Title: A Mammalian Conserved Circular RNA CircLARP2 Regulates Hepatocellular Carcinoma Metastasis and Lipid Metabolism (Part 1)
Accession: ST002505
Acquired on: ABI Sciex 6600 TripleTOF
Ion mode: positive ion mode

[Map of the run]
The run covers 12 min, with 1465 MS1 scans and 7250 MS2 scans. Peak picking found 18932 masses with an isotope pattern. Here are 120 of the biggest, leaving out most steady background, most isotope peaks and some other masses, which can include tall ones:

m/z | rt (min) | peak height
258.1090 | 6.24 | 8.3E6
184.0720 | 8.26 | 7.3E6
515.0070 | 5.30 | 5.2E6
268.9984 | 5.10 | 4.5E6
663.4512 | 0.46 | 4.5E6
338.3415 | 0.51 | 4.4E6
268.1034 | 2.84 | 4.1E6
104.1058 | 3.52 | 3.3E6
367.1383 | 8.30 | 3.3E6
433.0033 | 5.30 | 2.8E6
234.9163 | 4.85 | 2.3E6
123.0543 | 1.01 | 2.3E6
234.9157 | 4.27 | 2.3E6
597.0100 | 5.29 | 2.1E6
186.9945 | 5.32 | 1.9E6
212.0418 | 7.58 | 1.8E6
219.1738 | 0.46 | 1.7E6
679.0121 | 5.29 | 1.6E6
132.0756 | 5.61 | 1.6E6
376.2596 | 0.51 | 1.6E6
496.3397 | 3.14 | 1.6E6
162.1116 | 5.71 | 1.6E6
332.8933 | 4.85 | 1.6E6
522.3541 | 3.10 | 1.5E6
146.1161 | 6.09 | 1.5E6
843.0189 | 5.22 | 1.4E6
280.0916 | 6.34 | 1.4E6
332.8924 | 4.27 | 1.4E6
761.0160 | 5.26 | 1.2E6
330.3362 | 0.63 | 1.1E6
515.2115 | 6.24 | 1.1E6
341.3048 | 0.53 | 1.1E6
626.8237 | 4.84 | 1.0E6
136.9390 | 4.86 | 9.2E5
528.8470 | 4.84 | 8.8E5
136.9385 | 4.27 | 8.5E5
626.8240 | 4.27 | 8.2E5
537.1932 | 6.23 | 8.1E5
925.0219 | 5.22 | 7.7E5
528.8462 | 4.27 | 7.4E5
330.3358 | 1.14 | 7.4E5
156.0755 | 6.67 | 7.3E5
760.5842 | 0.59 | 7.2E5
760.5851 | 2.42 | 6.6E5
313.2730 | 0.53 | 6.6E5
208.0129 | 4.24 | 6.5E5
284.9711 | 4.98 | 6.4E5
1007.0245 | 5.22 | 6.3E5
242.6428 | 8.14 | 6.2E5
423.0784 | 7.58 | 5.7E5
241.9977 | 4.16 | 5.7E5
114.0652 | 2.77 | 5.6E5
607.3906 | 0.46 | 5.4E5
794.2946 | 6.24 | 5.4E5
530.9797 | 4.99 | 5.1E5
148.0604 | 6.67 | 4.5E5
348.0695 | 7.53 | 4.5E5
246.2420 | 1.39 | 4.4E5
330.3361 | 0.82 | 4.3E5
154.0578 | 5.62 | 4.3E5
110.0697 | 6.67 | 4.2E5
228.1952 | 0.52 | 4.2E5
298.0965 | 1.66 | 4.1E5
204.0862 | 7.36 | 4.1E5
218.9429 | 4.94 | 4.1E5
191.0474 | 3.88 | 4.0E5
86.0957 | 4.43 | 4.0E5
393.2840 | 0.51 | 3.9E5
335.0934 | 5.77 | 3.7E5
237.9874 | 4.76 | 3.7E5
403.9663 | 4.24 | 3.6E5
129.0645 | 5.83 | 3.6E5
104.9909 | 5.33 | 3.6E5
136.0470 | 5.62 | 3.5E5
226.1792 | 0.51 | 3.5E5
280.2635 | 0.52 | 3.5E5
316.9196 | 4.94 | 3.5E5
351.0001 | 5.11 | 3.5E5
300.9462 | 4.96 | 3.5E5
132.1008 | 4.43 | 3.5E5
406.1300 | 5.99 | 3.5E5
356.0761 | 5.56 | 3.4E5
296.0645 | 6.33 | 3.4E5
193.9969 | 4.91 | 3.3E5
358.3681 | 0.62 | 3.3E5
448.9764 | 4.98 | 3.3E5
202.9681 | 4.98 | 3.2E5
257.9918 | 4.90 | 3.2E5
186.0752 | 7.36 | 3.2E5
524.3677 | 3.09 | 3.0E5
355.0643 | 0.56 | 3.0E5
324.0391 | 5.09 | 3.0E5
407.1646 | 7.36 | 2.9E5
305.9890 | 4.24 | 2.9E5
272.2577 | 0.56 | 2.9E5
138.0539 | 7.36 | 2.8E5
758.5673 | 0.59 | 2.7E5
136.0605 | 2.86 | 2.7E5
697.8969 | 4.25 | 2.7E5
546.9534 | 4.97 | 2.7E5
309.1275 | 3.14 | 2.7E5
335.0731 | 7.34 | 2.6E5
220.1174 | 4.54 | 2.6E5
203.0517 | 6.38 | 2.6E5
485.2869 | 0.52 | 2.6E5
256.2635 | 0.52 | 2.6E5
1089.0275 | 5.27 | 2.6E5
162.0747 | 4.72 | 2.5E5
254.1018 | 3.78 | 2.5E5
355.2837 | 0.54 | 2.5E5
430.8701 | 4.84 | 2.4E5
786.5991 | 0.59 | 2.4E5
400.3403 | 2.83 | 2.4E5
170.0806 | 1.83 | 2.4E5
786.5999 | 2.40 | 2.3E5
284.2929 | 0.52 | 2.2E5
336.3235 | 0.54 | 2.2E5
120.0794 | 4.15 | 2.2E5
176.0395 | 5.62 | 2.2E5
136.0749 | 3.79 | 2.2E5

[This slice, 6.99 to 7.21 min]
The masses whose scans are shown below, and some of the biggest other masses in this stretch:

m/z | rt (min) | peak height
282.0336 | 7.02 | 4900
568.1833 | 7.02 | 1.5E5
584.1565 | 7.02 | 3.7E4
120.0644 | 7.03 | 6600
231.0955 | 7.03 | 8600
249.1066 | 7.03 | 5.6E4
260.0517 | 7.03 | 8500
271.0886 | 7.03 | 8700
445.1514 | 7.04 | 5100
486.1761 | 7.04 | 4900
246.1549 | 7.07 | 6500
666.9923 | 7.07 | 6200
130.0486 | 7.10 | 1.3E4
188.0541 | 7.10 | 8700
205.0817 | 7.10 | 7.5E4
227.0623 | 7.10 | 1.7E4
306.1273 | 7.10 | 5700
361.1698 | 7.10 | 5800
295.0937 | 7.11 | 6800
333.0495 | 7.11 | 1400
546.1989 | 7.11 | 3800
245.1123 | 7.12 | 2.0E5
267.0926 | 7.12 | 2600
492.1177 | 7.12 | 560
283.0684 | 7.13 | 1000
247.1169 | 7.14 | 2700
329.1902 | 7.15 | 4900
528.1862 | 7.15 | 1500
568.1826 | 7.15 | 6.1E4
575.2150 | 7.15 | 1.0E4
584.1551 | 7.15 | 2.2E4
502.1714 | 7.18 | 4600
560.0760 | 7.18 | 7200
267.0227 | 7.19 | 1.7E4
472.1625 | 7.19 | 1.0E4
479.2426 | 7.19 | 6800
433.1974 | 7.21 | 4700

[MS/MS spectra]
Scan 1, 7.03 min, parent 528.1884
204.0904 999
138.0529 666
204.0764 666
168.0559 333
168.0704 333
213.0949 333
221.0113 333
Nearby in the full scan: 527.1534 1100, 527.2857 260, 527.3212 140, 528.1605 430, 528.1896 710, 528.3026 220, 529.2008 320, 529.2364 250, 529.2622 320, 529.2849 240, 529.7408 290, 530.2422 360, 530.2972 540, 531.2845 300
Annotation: Best ion formula, uncertain: C20H34NO15+. Likely class: Organooxygen compounds. The spectrum may be mixed.
Ranked candidates for C20H35NO16 [M+H-H2O]+:
alpha-Man-(1->3)-Man-(1->4)-GlcNAc, CC(=O)NC1C(O)OC(CO)C(OC2OC(CO)C(O)C(OC3OC(CO)C(O)C(O)C3O)C2O)C1O (11%)
alpha-Manp-(1->6)-Manp-(1->4)-GlcpNAc, CC(=O)NC1C(O)OC(CO)C(OC2OC(COC3OC(CO)C(O)C(O)C3O)C(O)C(O)C2O)C1O (3%)
not listed (86%)
Assigned peaks:
213.0949: C7H17O7+

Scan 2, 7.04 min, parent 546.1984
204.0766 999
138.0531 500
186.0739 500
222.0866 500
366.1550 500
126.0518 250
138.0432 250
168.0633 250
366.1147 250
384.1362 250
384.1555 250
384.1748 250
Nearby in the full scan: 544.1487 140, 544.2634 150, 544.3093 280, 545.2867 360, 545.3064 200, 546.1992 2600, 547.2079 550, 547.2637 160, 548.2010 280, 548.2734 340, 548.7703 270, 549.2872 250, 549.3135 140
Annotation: Tentatively beta-Galp-(1->4)-Glcp-(1->3)-GalpNAc, CC(=O)NC1C(O)OC(CO)C(O)C1OC1OC(CO)C(OC2OC(CO)C(O)C(O)C2O)C(O)C1O or a related isomer (C20H35NO16, [M+H]+). Likely class: Organooxygen compounds. This scan alone may not settle the call.
Assigned peaks:
366.1550: C18H24NO7+

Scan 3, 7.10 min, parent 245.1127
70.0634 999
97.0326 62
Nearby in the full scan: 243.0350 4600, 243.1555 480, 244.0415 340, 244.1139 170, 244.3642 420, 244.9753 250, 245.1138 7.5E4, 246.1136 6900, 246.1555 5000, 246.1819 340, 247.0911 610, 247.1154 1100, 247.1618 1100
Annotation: The ion is C10H17N2O5+. This scan alone may not settle the call.

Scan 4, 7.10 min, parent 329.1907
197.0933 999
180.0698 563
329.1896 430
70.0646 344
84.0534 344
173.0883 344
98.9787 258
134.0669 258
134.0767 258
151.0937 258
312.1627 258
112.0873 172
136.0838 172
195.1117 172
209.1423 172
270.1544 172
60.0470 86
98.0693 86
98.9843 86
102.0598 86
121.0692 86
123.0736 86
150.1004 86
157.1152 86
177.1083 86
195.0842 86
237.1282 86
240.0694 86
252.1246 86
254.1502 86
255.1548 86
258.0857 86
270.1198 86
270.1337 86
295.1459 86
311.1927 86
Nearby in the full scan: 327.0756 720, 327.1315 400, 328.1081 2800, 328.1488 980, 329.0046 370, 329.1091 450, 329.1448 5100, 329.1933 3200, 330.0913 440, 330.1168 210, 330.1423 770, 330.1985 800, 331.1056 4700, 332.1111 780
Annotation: Low-mass fragments fit 70.0646 C4H8N+. Often a marker: 70.0646 (proline immonium); isomers are possible. The spectrum may be mixed.

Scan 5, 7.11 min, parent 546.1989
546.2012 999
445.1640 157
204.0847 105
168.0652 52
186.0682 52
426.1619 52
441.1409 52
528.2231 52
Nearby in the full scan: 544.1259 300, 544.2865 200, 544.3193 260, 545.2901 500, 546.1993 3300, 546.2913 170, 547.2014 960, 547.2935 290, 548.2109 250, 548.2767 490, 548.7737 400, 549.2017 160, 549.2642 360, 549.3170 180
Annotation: The ion is C20H36NO16+. Likely class: Organooxygen compounds. This scan alone may not settle the call.
Assigned peaks:
168.0652: C8H10NO3+
204.0847: C8H14NO5+
426.1619: C16H28NO12+
441.1409: C13H29O16+
546.2012: C20H36NO16+ precursor

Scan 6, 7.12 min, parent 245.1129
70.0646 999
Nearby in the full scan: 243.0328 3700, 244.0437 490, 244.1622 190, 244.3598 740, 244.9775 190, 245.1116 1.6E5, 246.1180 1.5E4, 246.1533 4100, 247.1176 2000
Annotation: Tentatively Prolylglutamic acid, O=C(O)CCC(NC(=O)C1CCCN1)C(=O)O or a related isomer (C10H16N2O5, [M+H]+). Likely class: Carboxylic acids and derivatives.
Assigned peaks:
70.0646: C4H8N+

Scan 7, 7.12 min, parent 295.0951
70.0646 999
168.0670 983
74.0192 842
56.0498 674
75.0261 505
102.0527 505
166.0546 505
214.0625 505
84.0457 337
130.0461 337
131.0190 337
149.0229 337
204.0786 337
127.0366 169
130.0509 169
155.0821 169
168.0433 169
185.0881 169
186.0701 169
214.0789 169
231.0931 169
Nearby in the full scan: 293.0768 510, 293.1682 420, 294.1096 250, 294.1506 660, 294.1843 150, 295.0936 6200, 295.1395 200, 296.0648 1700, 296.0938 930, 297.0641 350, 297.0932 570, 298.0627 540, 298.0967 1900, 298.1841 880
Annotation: [M+H]+ of C10H18N2O6S; best candidate, uncertain: gamma-Glutamyl-methionine sulfoxide, C[S+]([O-])CCC(NC(=O)CCC(N)C(=O)O)C(=O)O. Likely class: Carboxylic acids and derivatives. This scan alone may not settle the call.
Ranked candidates for C10H18N2O6S [M+H]+:
gamma-Glutamyl-methionine sulfoxide, C[S+]([O-])CCC(NC(=O)CCC(N)C(=O)O)C(=O)O (50%)
C[S+]([O-])CCC(NC(=O)C(N)CCC(=O)O)C(=O)O (4%)
not listed (46%)
Assigned peaks:
56.0498: C3H6N+
70.0646: C4H8N+
75.0261: C3H7S+
84.0457: C4H6NO+
130.0509: C5H8NO3+
149.0229: C8H5O3+
155.0821: C7H11N2O2+
168.0670: C5H14NO3S+

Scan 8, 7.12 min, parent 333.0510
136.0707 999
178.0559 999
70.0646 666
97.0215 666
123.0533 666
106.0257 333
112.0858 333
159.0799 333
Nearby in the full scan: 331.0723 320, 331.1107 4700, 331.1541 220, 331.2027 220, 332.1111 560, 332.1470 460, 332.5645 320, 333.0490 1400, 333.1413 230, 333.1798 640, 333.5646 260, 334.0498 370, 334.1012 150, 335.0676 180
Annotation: Appears at about the same time as scan 7, and together they fit one molecule, C10H18N2O6S, as [M+H]+ there and [M+K]+ here. That would make the ion C10H18KN2O6S+.
Assigned peaks:
70.0646: C4H8N+

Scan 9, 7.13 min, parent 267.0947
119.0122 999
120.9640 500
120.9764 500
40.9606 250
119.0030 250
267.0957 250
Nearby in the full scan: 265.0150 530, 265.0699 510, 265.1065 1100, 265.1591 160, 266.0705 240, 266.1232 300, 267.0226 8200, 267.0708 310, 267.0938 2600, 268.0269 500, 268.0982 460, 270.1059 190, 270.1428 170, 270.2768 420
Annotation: Elutes with scan 6, and together they fit one molecule, C10H16N2O5, as [M+H]+ there and [M+Na]+ here. Tentatively Prolylglutamic acid, O=C(O)CCC(NC(=O)C1CCCN1)C(=O)O or a related isomer (C10H16N2O5, [M+Na]+). Another ion of the same compound would help confirm this. The spectrum may be mixed.

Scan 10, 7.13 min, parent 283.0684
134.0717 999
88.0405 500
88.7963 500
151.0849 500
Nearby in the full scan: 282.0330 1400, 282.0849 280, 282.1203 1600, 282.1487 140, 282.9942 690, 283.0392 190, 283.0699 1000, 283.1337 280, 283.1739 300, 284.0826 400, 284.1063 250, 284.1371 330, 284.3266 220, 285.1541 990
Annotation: Tentatively Prolylglutamic acid, O=C(O)CCC(NC(=O)C1CCCN1)C(=O)O or a related isomer (C10H16N2O5, [M+K]+). Another ion of the same compound would help confirm this. The spectrum may be mixed.
Assigned peaks:
88.0405: C3H6NO2+
151.0849: C8H11N2O+

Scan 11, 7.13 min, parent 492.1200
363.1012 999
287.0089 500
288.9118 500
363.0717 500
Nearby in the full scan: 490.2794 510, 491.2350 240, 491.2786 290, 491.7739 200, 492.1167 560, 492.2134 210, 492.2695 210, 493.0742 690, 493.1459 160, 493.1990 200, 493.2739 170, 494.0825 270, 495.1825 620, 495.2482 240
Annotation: Best ion formula, uncertain: C20H19N7NaO7+. Another ion of the same compound would help confirm this. The spectrum may be mixed.

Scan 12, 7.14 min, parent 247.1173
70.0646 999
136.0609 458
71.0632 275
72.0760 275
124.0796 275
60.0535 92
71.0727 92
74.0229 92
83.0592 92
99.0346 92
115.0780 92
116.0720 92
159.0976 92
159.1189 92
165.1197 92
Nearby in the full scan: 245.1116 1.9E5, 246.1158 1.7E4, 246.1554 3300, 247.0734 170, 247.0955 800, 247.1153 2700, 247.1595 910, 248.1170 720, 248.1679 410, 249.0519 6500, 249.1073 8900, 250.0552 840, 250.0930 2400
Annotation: Low-mass fragments fit 74.0229 C2H4NO2+, 70.0646 C4H8N+. Often a marker: 70.0646 (proline immonium); isomers are possible. The spectrum may be mixed.

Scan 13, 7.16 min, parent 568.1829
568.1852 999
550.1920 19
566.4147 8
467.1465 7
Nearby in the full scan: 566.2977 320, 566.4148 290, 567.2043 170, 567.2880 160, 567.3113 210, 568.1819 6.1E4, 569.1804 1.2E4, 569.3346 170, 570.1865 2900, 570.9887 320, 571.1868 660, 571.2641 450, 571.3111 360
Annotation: The ion is C20H35NNaO16+. Another ion of the same compound would help confirm this.

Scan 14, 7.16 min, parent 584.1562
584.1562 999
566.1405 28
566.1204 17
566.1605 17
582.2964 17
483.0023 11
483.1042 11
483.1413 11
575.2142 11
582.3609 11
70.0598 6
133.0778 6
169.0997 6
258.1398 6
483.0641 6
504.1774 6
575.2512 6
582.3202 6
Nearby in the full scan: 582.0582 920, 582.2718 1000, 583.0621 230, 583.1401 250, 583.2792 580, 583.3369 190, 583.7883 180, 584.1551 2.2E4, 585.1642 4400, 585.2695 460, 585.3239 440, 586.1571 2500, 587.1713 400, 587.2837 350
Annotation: Best ion formula, uncertain: C20H35KNO16+. Another ion of the same compound would help confirm this.

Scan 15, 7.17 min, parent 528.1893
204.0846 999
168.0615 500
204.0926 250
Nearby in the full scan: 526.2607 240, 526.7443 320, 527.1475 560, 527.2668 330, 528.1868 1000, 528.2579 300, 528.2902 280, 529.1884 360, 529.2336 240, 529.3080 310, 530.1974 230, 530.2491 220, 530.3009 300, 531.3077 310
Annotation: Best ion formula, uncertain: C20H34NO15+. This scan alone may not settle the call. The spectrum may be mixed.
Assigned peaks:
204.0846: C8H14NO5+

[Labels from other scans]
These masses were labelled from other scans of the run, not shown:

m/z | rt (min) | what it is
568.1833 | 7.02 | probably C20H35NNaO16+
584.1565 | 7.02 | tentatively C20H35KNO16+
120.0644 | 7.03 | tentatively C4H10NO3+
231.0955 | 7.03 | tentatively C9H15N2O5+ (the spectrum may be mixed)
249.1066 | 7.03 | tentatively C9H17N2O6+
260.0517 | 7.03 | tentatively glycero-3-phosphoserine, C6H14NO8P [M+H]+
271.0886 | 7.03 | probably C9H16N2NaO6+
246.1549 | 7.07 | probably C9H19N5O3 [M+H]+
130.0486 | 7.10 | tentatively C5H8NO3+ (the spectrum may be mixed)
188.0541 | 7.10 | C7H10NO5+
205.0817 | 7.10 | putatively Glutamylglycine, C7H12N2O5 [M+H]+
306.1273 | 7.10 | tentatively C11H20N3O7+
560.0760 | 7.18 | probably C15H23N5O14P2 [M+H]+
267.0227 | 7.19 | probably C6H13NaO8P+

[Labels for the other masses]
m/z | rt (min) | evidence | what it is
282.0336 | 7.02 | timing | probably [M+Na]+ of the molecule that gives 260.0517 (tentatively glycero-3-phosphoserine)
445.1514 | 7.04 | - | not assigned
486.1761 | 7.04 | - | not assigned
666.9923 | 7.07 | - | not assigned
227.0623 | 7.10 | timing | probably [M+Na]+ of the molecule that gives 205.0817 (putatively Glutamylglycine)
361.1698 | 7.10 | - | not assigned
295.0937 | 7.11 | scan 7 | tentatively gamma-Glutamyl-methionine sulfoxide, C10H18N2O6S [M+H]+
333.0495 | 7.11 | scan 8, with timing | probably [M+K]+ of the molecule that gives 295.0937 (tentatively gamma-Glutamyl-methionine sulfoxide)
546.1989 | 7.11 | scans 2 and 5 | tentatively beta-Galp-(1->4)-Glcp-(1->3)-GalpNAc or an isomer, C20H35NO16 [M+H]+
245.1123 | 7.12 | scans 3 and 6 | tentatively Prolylglutamic acid or an isomer, C10H16N2O5 [M+H]+
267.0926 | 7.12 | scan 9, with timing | probably [M+Na]+ of the molecule that gives 245.1123 (tentatively Prolylglutamic acid or an isomer)
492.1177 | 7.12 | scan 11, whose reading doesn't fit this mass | not assigned
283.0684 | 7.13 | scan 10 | tentatively Prolylglutamic acid or an isomer, C10H16N2O5 [M+K]+ (the spectrum may be mixed)
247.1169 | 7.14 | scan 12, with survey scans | probably an isotope peak of 245.1123
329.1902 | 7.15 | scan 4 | not assigned
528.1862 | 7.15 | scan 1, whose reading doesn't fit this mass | not assigned
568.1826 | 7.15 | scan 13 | probably C20H35NNaO16+
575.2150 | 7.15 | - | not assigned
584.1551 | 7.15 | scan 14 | tentatively C20H35KNO16+
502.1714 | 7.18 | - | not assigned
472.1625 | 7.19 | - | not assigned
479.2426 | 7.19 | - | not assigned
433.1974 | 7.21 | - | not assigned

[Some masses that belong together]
- At 7.03 min, 2 masses probably come from one molecule, tentatively glycero-3-phosphoserine (C6H14NO8P): 260.0517 [M+H]+ and 282.0336 [M+Na]+.
- At 7.10 min, 2 masses probably come from one molecule, putatively Glutamylglycine (C7H12N2O5): 205.0817 [M+H]+ and 227.0623 [M+Na]+.
- At 7.11 min, 2 masses probably come from one molecule, tentatively gamma-Glutamyl-methionine sulfoxide (C10H18N2O6S): 295.0937 [M+H]+ and 333.0495 [M+K]+.
- At 7.12 min, 2 masses probably come from one molecule, tentatively Prolylglutamic acid or an isomer (C10H16N2O5): 245.1123 [M+H]+ and 267.0926 [M+Na]+.